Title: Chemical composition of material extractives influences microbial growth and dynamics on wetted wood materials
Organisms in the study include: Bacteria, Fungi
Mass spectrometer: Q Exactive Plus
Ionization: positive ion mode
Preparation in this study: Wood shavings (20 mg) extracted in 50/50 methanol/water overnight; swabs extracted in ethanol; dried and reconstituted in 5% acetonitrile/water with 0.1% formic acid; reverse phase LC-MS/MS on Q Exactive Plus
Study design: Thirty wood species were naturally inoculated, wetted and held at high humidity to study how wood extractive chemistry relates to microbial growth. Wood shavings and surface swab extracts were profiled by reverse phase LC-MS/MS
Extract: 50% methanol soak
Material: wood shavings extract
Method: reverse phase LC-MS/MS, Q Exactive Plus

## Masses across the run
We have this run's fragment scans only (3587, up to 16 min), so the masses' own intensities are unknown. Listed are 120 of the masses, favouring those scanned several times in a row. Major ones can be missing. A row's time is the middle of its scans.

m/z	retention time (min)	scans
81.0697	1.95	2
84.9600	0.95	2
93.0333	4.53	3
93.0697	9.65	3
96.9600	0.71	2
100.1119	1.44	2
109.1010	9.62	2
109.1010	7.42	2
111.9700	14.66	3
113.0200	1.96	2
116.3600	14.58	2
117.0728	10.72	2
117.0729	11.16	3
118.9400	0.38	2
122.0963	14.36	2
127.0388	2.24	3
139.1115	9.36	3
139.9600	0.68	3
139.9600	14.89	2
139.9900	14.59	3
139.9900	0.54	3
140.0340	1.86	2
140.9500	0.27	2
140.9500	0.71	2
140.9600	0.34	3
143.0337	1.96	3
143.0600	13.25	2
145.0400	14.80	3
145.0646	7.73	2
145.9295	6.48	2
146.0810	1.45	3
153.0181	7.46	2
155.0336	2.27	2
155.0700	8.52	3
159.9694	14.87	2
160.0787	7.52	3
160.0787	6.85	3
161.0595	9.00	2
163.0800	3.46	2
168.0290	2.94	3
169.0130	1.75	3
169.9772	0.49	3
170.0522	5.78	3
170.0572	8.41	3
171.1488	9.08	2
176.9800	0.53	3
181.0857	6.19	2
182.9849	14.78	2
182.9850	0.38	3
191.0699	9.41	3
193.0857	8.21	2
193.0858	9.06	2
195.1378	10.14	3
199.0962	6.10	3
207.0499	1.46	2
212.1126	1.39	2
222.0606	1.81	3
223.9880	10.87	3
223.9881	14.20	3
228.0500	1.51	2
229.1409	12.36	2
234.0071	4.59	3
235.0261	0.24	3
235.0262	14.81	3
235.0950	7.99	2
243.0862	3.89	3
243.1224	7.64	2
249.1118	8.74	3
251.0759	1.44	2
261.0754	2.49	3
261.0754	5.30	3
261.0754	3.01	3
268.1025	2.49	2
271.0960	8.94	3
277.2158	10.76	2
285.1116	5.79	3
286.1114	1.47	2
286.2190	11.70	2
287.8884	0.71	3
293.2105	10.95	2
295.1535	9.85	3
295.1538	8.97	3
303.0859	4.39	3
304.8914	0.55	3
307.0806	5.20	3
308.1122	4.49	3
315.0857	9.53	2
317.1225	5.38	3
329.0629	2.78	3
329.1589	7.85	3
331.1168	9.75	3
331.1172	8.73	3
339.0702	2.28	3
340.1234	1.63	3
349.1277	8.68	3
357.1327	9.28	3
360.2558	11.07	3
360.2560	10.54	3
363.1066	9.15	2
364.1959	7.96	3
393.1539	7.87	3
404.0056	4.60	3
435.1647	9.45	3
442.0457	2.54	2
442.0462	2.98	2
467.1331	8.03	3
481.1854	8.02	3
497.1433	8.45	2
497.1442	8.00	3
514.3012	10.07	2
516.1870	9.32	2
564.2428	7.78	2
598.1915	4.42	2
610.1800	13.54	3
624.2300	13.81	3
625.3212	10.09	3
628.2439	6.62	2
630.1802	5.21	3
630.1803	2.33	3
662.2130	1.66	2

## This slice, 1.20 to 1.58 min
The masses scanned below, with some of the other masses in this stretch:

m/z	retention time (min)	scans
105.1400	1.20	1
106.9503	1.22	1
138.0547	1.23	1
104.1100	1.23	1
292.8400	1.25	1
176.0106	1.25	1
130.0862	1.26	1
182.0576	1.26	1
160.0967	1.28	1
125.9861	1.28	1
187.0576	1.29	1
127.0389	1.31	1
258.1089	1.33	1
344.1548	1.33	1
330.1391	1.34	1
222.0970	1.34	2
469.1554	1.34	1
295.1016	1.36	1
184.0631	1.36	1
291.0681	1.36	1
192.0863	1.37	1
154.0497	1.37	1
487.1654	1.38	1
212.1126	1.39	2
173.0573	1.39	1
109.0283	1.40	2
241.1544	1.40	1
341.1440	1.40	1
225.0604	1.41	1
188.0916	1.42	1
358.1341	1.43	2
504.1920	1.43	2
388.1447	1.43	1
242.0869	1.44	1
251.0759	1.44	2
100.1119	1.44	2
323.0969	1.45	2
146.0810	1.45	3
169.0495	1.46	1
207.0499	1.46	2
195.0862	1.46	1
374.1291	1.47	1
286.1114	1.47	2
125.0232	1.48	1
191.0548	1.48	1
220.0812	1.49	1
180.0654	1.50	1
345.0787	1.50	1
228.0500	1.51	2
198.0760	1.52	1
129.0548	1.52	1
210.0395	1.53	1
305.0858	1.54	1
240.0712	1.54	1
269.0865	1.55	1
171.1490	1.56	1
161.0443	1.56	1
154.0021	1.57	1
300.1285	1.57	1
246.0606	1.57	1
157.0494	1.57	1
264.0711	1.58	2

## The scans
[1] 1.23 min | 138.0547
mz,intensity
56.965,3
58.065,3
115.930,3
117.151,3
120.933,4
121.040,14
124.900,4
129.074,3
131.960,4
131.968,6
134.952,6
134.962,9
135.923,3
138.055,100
Tentative composition C7H8NO2+. May be an in-source fragment.

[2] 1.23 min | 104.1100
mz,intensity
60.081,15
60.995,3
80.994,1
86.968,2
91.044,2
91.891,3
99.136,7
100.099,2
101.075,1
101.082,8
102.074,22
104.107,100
Not annotated.

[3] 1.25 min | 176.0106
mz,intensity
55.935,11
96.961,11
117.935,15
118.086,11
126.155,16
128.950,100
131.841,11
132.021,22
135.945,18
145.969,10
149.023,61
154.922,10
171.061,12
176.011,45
Tentative composition C7H7KNO2+. This ion alone may not settle the call. Much of the strong signal is not assigned to this ion.

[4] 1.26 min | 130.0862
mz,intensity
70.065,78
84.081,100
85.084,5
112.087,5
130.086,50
C6H12NO2+; most likely C6H11NO2 as [M+H]+. No structure assigned. Confidence 0.96.
Possible structures for C6H11NO2 [M+H]+ (probability): 34% Pipecolic acid, O=C(O)C1CCCCN1 | 4% N-Methyl-L-proline, CN1CCCC1C(=O)O | 62% none of these
Annotated peaks: 70.065 = C4H8N+ (loss of C2H4O2) | 84.081 = C5H10N+ (loss of CH2O2) | 130.086 = C6H12NO2+ (precursor)

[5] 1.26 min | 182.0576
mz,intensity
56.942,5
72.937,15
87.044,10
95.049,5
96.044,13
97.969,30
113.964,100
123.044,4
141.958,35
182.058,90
Tentative composition C7H13KNO2+. This ion alone may not settle the call. Much of the strong signal is not assigned to this ion.

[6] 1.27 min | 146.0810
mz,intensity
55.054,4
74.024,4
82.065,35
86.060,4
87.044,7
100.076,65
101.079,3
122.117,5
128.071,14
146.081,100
Composition C6H12NO3+; not identified further. Confidence 1.00.
Annotated peaks: 55.054 = C4H7+ (loss of C2H5NO3) | 74.024 = C2H4NO2+ (loss of C4H8O) | 82.065 = C5H8N+ (loss of CH2O2 + H2O) | 86.060 = C4H8NO+ (loss of C2H4O2) | 87.044 = C4H7O2+ (loss of C2H5NO) | 100.076 = C5H10NO+ (loss of CH2O2) | 128.071 = C6H10NO2+ (loss of H2O) | 146.081 = C6H12NO3+ (precursor)

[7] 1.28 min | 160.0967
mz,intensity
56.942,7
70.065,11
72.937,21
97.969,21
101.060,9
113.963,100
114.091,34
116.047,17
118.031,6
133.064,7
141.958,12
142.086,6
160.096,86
C7H14NO3+; most likely C7H13NO3 as [M+H]+. No structure assigned.

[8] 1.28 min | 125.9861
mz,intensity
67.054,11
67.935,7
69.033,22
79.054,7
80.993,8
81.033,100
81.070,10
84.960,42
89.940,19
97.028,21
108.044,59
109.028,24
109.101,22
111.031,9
No confident match or formula.

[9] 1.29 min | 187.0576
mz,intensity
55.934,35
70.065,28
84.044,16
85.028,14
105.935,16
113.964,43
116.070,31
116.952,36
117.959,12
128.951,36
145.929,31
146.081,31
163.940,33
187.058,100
Low-mass fragments fit 84.044 C4H6NO+.

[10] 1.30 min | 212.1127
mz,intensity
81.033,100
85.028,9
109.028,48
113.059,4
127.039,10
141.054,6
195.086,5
[M+NH4]+ of C7H14O6. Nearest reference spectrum Quebrachitol, COC1C(O)C(O)C(O)C(O)C1O; the fit is partial, so an isomer is as likely.
Annotated peaks: 81.033 = C5H5O+ | 85.028 = C4H5O2+ | 109.028 = C6H5O2+ | 127.039 = C6H7O3+

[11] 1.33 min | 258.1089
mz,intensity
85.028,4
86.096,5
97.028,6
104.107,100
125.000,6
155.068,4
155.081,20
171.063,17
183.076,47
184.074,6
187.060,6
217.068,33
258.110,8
Neutral losses: C2H5NO2 to 183.076. Low-mass fragments fit 155.081 C7H11N2O2+, 104.107 C5H14NO+, 97.028 C5H5O2+, 86.096 C5H12N+.

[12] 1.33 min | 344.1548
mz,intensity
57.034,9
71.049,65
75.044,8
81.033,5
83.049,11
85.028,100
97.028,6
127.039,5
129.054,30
C12H26NO10+; most likely C12H22O10 as [M+NH4]+. No structure assigned. Confidence 1.00.
Possible structures for C12H22O10 [M+NH4]+ (probability): 14% Neohesperidose, CC1OC(OC2C(O)OC(CO)C(O)C2O)C(O)C(O)C1O | 4% CC1OC(OC2OC(CO)C(O)C(O)C2O)C(O)C(O)C1O | 82% none of these
Annotated peaks: 57.034 = C3H5O+ | 71.049 = C4H7O+ | 75.044 = C3H7O2+ | 81.033 = C5H5O+ | 83.049 = C5H7O+ | 85.028 = C4H5O2+ | 97.028 = C5H5O2+ | 127.039 = C6H7O3+ | 129.054 = C6H9O3+

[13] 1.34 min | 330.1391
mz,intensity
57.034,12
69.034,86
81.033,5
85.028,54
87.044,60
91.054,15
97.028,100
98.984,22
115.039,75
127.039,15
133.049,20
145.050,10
C11H24NO10+; most likely C11H20O10 as [M+NH4]+. No structure assigned. Confidence 0.96.
Possible structures for C11H20O10 [M+NH4]+ (probability): 19% OCC1(O)COC(OCC2OC(O)C(O)C(O)C2O)C1O | 16% OCC1OC(OC2OCC(O)(CO)C2O)C(O)C(O)C1O | 65% none of these
Annotated peaks: 57.034 = C3H5O+ | 69.034 = C4H5O+ | 81.033 = C5H5O+ | 85.028 = C4H5O2+ | 87.044 = C4H7O2+ | 91.054 = C7H7+ | 97.028 = C5H5O2+ | 115.039 = C5H7O3+ | 127.039 = C6H7O3+ | 133.049 = C5H9O4+ (loss of C6H15NO6) | 145.050 = C6H9O4+

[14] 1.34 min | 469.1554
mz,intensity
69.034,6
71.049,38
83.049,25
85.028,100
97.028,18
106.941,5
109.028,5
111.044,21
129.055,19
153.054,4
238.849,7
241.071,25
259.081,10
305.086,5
Composition C18H29O14+; not identified further. Confidence 0.99.
Annotated peaks: 69.034 = C4H5O+ | 71.049 = C4H7O+ | 83.049 = C5H7O+ | 85.028 = C4H5O2+ | 97.028 = C5H5O2+ | 109.028 = C6H5O2+ | 111.044 = C6H7O2+ | 129.055 = C6H9O3+ | 153.054 = C8H9O3+ | 241.071 = C11H13O6+ | 259.081 = C11H15O7+ | 305.086 = C12H17O9+ (loss of C6H12O5)

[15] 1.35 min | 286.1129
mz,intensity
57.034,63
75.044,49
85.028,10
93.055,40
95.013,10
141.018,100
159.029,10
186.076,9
C9H20NO9+; most likely C9H16O9 as [M+NH4]+. No structure assigned. Confidence 0.99.
Annotated peaks: 57.034 = C3H5O+ | 75.044 = C3H7O2+ | 85.028 = C4H5O2+ | 93.055 = C3H9O3+ (loss of C6H11NO6) | 95.013 = C5H3O2+ | 141.018 = C6H5O4+ | 159.029 = C6H7O5+ | 186.076 = C8H12NO4+

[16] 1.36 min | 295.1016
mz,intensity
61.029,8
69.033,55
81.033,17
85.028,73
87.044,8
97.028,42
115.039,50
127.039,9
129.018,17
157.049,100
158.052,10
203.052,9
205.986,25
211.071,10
Tentative composition C11H19O9+. Confidence 0.53.
Annotated peaks: 61.029 = C2H5O2+ | 69.033 = C4H5O+ | 81.033 = C5H5O+ | 85.028 = C4H5O2+ | 87.044 = C4H7O2+ | 97.028 = C5H5O2+ (loss of C6H14O7) | 115.039 = C5H7O3+ (loss of C6H12O6) | 127.039 = C6H7O3+ (loss of C5H12O6) | 129.018 = C5H5O4+ (loss of C6H14O5) | 157.049 = C7H9O4+ (loss of C4H10O5)

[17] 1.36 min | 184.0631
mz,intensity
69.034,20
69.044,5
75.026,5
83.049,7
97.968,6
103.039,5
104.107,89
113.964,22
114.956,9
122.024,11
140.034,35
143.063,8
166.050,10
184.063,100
Tentatively choline sulfate, C[N+](C)(C)CCOS(=O)(=O)[O-] (C5H13NO4S, [M+H]+). Confidence 0.64.
Possible structures for C5H13NO4S [M+H]+ (probability): 64% choline sulfate, C[N+](C)(C)CCOS(=O)(=O)[O-] | 36% none of these
Annotated peaks: 69.034 = C4H5O+ | 75.026 = C3H7S+ (loss of C2H7NO4) | 83.049 = C5H7O+ | 103.039 = C4H7O3+ | 104.107 = C5H14NO+ (loss of SO3) | 184.063 = C5H14NO4S+ (precursor)

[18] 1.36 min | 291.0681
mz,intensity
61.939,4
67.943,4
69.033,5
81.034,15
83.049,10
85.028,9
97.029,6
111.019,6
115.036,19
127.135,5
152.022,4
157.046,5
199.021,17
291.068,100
C9H16NaO9+; most likely C9H16O9 as [M+Na]+. No structure assigned. Confidence 0.87.
Annotated peaks: 69.033 = C4H5O+ | 81.034 = C5H5O+ | 83.049 = C5H7O+ | 85.028 = C4H5O2+ | 97.029 = C5H5O2+ | 115.036 = C3H8NaO3+ (loss of C6H8O6) | 199.021 = C6H8NaO6+ (loss of C3H8O3) | 291.068 = C9H16NaO9+ (precursor)

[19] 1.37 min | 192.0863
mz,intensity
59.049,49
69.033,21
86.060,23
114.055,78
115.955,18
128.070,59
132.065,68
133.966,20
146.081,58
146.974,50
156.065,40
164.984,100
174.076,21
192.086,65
C7H14NO5+; most likely C7H13NO5 as [M+H]+. No structure assigned. Confidence 0.98.
Annotated peaks: 59.049 = C3H7O+ (loss of C4H7NO4) | 69.033 = C4H5O+ (loss of C3H9NO4) | 86.060 = C4H8NO+ (loss of C3H6O4) | 114.055 = C5H8NO2+ (loss of C2H6O3) | 128.070 = C6H10NO2+ (loss of CH2O2 + H2O) | 132.065 = C5H10NO3+ (loss of C2H4O2) | 146.081 = C6H12NO3+ (loss of CH2O2) | 156.065 = C7H10NO3+ (loss of 2 H2O) | 174.076 = C7H12NO4+ (loss of H2O) | 192.086 = C7H14NO5+ (precursor)

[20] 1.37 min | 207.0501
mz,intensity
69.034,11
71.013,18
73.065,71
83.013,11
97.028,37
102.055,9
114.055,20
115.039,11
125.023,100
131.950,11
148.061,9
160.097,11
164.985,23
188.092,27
C7H11O7+; most likely C7H10O7 as [M+H]+. No structure assigned. Confidence 0.95.
Annotated peaks: 69.034 = C4H5O+ (loss of C3H6O6) | 71.013 = C3H3O2+ (loss of C4H8O5) | 73.065 = C4H9O+ (loss of C3H2O6) | 83.013 = C4H3O2+ (loss of C3H8O5) | 97.028 = C5H5O2+ (loss of C2H6O5) | 115.039 = C5H7O3+ (loss of C2H4O4) | 125.023 = C6H5O3+

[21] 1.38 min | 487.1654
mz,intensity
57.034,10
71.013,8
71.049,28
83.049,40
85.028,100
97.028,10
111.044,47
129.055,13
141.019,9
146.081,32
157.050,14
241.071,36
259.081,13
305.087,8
C18H31O15+; most likely C18H30O15 as [M+H]+. No structure assigned. Confidence 0.84.
Annotated peaks: 57.034 = C3H5O+ | 71.013 = C3H3O2+ | 71.049 = C4H7O+ | 83.049 = C5H7O+ | 85.028 = C4H5O2+ | 97.028 = C5H5O2+ | 111.044 = C6H7O2+ | 129.055 = C6H9O3+ | 157.050 = C7H9O4+ | 241.071 = C11H13O6+ | 259.081 = C11H15O7+ | 305.087 = C12H17O9+ (loss of C6H14O6)

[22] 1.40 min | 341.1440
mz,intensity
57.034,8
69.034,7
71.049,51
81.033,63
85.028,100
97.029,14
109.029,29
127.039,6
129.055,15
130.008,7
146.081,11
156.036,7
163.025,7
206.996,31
C13H25O10+; most likely C13H24O10 as [M+H]+. No structure assigned. Confidence 0.96.
Annotated peaks: 57.034 = C3H5O+ | 69.034 = C4H5O+ | 71.049 = C4H7O+ | 81.033 = C5H5O+ | 85.028 = C4H5O2+ | 97.029 = C5H5O2+ | 109.029 = C6H5O2+ | 127.039 = C6H7O3+ | 129.055 = C6H9O3+

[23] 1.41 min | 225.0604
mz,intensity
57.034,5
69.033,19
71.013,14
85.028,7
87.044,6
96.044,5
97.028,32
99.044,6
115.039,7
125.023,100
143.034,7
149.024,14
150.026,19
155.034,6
C7H13O8+; most likely C7H12O8 as [M+H]+. No structure assigned. Confidence 0.98.
Annotated peaks: 57.034 = C3H5O+ (loss of C4H8O7) | 69.033 = C4H5O+ (loss of C3H8O7) | 71.013 = C3H3O2+ (loss of C4H10O6) | 85.028 = C4H5O2+ (loss of C3H8O6) | 87.044 = C4H7O2+ (loss of C3H6O6) | 97.028 = C5H5O2+ | 99.044 = C5H7O2+ (loss of C2H6O6) | 115.039 = C5H7O3+ (loss of C2H6O5) | 125.023 = C6H5O3+ | 143.034 = C6H7O4+

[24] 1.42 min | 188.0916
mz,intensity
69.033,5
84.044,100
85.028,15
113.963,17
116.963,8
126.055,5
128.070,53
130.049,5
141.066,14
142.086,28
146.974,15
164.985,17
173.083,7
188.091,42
Composition C8H14NO4+; not identified further. Confidence 1.00.
Annotated peaks: 69.033 = C4H5O+ (loss of C4H9NO3) | 84.044 = C4H6NO+ (loss of C4H8O3) | 85.028 = C4H5O2+ (loss of C4H9NO2) | 126.055 = C6H8NO2+ (loss of C2H6O2) | 128.070 = C6H10NO2+ (loss of C2H4O2) | 130.049 = C5H8NO3+ (loss of C3H6O) | 142.086 = C7H12NO2+ (loss of CH2O2) | 188.091 = C8H14NO4+ (precursor)

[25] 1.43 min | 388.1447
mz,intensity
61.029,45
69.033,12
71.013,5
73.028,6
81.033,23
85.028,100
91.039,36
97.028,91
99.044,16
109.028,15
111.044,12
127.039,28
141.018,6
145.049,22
C13H26NO12+; most likely C13H22O12 as [M+NH4]+. No structure assigned. Confidence 0.99.
Annotated peaks: 61.029 = C2H5O2+ | 69.033 = C4H5O+ | 71.013 = C3H3O2+ | 73.028 = C3H5O2+ | 81.033 = C5H5O+ | 85.028 = C4H5O2+ | 91.039 = C3H7O3+ | 97.028 = C5H5O2+ | 99.044 = C5H7O2+ | 109.028 = C6H5O2+ | 111.044 = C6H7O2+ | 127.039 = C6H7O3+ | 141.018 = C6H5O4+ | 145.049 = C6H9O4+

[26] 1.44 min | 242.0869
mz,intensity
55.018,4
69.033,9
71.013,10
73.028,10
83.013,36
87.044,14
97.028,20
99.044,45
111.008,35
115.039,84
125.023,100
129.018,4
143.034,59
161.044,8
Elutes with scan 23, and together they fit one molecule, C7H12O8, as [M+H]+ there and [M+NH4]+ here. So this ion is probably C7H16NO8+.
Annotated peaks: 55.018 = C3H3O+ | 69.033 = C4H5O+ | 71.013 = C3H3O2+ | 73.028 = C3H5O2+ (loss of C4H11NO6) | 83.013 = C4H3O2+ | 87.044 = C4H7O2+ (loss of C3H9NO6) | 97.028 = C5H5O2+ | 99.044 = C5H7O2+ | 111.008 = C5H3O3+ | 115.039 = C5H7O3+ | 125.023 = C6H5O3+ | 129.018 = C5H5O4+ | 143.034 = C6H7O4+ | 161.044 = C6H9O5+

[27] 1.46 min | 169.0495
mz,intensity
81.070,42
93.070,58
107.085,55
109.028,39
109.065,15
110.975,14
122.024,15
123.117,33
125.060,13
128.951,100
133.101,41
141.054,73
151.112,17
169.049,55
C8H9O4+; most likely C8H8O4 as [M+H]+. No structure assigned.

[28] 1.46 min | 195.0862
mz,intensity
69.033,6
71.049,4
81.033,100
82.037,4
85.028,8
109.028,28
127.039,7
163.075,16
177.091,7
Elutes with scan 10, and together they fit one molecule, C7H14O6, as [M+NH4]+ there and [M+H]+ here. The ion is then C7H15O6+.
Possible structures for C7H14O6 [M+H]+ (probability): 29% Quebrachitol, COC1C(O)C(O)C(O)C(O)C1O | 71% none of these
Annotated peaks: 69.033 = C4H5O+ | 71.049 = C4H7O+ (loss of C3H8O5) | 81.033 = C5H5O+ | 85.028 = C4H5O2+ | 109.028 = C6H5O2+ | 127.039 = C6H7O3+

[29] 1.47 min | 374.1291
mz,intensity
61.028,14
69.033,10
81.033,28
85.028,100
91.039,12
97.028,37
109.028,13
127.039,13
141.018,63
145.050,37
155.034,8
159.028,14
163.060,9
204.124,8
C12H24NO12+; most likely C12H20O12 as [M+NH4]+. No structure assigned. Confidence 0.94.
Annotated peaks: 61.028 = C2H5O2+ | 69.033 = C4H5O+ | 81.033 = C5H5O+ | 85.028 = C4H5O2+ | 91.039 = C3H7O3+ | 97.028 = C5H5O2+ | 109.028 = C6H5O2+ | 127.039 = C6H7O3+ | 141.018 = C6H5O4+ | 145.050 = C6H9O4+ | 155.034 = C7H7O4+ | 159.028 = C6H7O5+ | 163.060 = C6H11O5+

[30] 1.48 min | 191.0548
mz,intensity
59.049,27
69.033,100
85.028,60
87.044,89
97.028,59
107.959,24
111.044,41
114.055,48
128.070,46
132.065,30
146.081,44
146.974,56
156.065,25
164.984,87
Composition C7H11O6+; not identified further. Confidence 0.98.
Possible structures for C7H10O6 [M+H]+ (probability): 14% COC1OC(CO)C2OC(=O)OC12 | 11% COC12OCC(O)C1OC(=O)C2O | 11% COC1OCC2OC(=O)OC2C1O | 64% none of these
Annotated peaks: 59.049 = C3H7O+ (loss of C4H4O5) | 69.033 = C4H5O+ (loss of C3H6O5) | 85.028 = C4H5O2+ (loss of C3H6O4) | 87.044 = C4H7O2+ (loss of C3H4O4) | 97.028 = C5H5O2+ (loss of C2H6O4) | 111.044 = C6H7O2+ (loss of CH4O4)

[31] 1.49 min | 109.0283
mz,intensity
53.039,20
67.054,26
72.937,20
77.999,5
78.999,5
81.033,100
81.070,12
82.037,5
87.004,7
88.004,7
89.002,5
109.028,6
Composition C6H5O2+; not identified further. May be an in-source fragment. Confidence 0.96.
Annotated peaks: 53.039 = C4H5+ (loss of C2O2) | 81.033 = C5H5O+ (loss of CO) | 109.028 = C6H5O2+ (precursor)

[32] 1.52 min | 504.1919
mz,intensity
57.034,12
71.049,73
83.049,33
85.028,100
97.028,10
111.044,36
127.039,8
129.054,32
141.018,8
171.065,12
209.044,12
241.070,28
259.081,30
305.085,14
Comes out with scan 21, and the two masses fit one molecule, C18H30O15, as [M+H]+ there and [M+NH4]+ here. That would make the ion C18H34NO15+.
Annotated peaks: 57.034 = C3H5O+ | 71.049 = C4H7O+ | 83.049 = C5H7O+ | 85.028 = C4H5O2+ | 97.028 = C5H5O2+ | 111.044 = C6H7O2+ | 127.039 = C6H7O3+ | 129.054 = C6H9O3+ | 141.018 = C6H5O4+ | 171.065 = C8H11O4+ | 209.044 = C10H9O5+ | 241.070 = C11H13O6+ | 259.081 = C11H15O7+

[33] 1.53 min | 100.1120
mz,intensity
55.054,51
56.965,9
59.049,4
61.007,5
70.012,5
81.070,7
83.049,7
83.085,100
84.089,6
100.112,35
Composition C6H14N+; not identified further. Confidence 1.00.
Annotated peaks: 55.054 = C4H7+ (loss of C2H7N) | 83.085 = C6H11+ (loss of NH3) | 100.112 = C6H14N+ (precursor)

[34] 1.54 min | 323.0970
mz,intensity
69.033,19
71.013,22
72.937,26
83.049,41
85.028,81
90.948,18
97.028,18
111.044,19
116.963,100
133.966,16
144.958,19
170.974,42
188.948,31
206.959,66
Probably not a sample metabolite as such: iron adduct ion, FeC12H27O4S+. Confidence 0.68.

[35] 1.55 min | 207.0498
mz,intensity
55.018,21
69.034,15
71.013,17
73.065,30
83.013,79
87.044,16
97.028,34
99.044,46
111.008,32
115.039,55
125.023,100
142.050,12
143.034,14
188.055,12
Elutes with scan 23, and together they fit one molecule, C7H12O8, as [M+H]+ there and [M+H-H2O]+ here. The ion is then C7H11O7+.
Annotated peaks: 55.018 = C3H3O+ (loss of C4H8O6) | 69.034 = C4H5O+ (loss of C3H6O6) | 71.013 = C3H3O2+ (loss of C4H8O5) | 73.065 = C4H9O+ (loss of C3H2O6) | 83.013 = C4H3O2+ (loss of C3H8O5) | 87.044 = C4H7O2+ (loss of C3H4O5) | 97.028 = C5H5O2+ (loss of C2H6O5) | 99.044 = C5H7O2+ (loss of C2H4O5) | 111.008 = C5H3O3+ | 115.039 = C5H7O3+ (loss of C2H4O4) | 125.023 = C6H5O3+ | 143.034 = C6H7O4+ (loss of CH2O2 + H2O)

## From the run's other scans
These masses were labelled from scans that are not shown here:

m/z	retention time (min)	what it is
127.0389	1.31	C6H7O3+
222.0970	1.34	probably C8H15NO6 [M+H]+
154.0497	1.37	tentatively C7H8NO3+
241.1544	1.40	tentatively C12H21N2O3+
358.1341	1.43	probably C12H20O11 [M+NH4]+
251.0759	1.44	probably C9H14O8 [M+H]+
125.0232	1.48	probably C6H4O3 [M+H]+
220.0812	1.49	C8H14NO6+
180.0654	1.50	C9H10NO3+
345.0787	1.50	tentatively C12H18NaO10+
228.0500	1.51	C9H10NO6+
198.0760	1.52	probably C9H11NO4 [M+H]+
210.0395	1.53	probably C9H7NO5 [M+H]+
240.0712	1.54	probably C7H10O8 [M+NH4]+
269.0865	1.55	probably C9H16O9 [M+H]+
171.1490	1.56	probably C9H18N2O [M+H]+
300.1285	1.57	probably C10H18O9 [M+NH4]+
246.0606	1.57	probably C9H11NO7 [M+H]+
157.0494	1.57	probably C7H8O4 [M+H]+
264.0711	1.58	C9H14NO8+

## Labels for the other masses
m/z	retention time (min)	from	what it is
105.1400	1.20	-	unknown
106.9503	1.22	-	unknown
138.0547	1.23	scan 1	tentatively C7H8NO2+
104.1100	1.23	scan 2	unknown
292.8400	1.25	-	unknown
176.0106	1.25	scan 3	tentatively C7H7KNO2+ (the spectrum may be mixed)
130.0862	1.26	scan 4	probably C6H11NO2 [M+H]+
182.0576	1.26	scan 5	tentatively C7H13KNO2+ (the spectrum may be mixed)
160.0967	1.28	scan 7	probably C7H13NO3 [M+H]+
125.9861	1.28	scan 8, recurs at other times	unknown (perhaps background, or a peak's tail)
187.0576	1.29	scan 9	unknown
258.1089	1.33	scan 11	unknown
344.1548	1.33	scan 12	probably C12H22O10 [M+NH4]+
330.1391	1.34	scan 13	probably C11H20O10 [M+NH4]+
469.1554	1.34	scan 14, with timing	probably [M+H-H2O]+ of the molecule that gives 487.1654 (C18H30O15)
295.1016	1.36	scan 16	tentatively C11H19O9+
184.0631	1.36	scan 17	tentatively choline sulfate, C5H13NO4S [M+H]+
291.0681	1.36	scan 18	probably C9H16O9 [M+Na]+
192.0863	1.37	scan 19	probably C7H13NO5 [M+H]+
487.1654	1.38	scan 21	probably C18H30O15 [M+H]+
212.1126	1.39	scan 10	tentatively Quebrachitol or an isomer, C7H14O6 [M+NH4]+
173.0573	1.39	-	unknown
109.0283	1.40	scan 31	C6H5O2+
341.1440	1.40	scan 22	probably C13H24O10 [M+H]+
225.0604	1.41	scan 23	probably C7H12O8 [M+H]+
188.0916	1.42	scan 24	C8H14NO4+
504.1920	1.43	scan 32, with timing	probably [M+NH4]+ of the molecule that gives 487.1654 (C18H30O15)
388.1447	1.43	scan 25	probably C13H22O12 [M+NH4]+
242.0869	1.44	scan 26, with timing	probably [M+NH4]+ of the molecule that gives 225.0604 (C7H12O8)
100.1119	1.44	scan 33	C6H14N+
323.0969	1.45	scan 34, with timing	probably [M+H-H2O]+ of the molecule that gives 358.1341 (C12H20O11)
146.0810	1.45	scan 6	C6H12NO3+
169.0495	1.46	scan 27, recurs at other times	probably C8H8O4 [M+H]+ (perhaps background, or a peak's tail)
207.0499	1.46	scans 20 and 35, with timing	probably [M+H-H2O]+ of the molecule that gives 225.0604 (C7H12O8)
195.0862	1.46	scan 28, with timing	probably [M+H]+ of the molecule that gives 212.1126 (tentatively Quebrachitol or an isomer)
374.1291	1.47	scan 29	probably C12H20O12 [M+NH4]+
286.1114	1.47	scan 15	probably C9H16O9 [M+NH4]+
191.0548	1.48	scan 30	C7H11O6+
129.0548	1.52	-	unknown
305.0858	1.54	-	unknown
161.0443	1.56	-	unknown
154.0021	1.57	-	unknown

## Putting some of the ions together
- At 1.38 min, 3 masses probably come from one molecule, C18H30O15: 487.1654 [M+H]+, 504.1920 [M+NH4]+ and 469.1554 [M+H-H2O]+.
- At 1.39 min, 2 masses probably come from one molecule, tentatively Quebrachitol or an isomer (C7H14O6): 212.1126 [M+NH4]+ and 195.0862 [M+H]+.
- At 1.41 min, 3 masses probably come from one molecule, C7H12O8: 225.0604 [M+H]+, 242.0869 [M+NH4]+ and 207.0499 [M+H-H2O]+.
- At 1.43 min, 2 masses probably come from one molecule, C12H20O11: 358.1341 [M+NH4]+ and 323.0969 [M+H-H2O]+.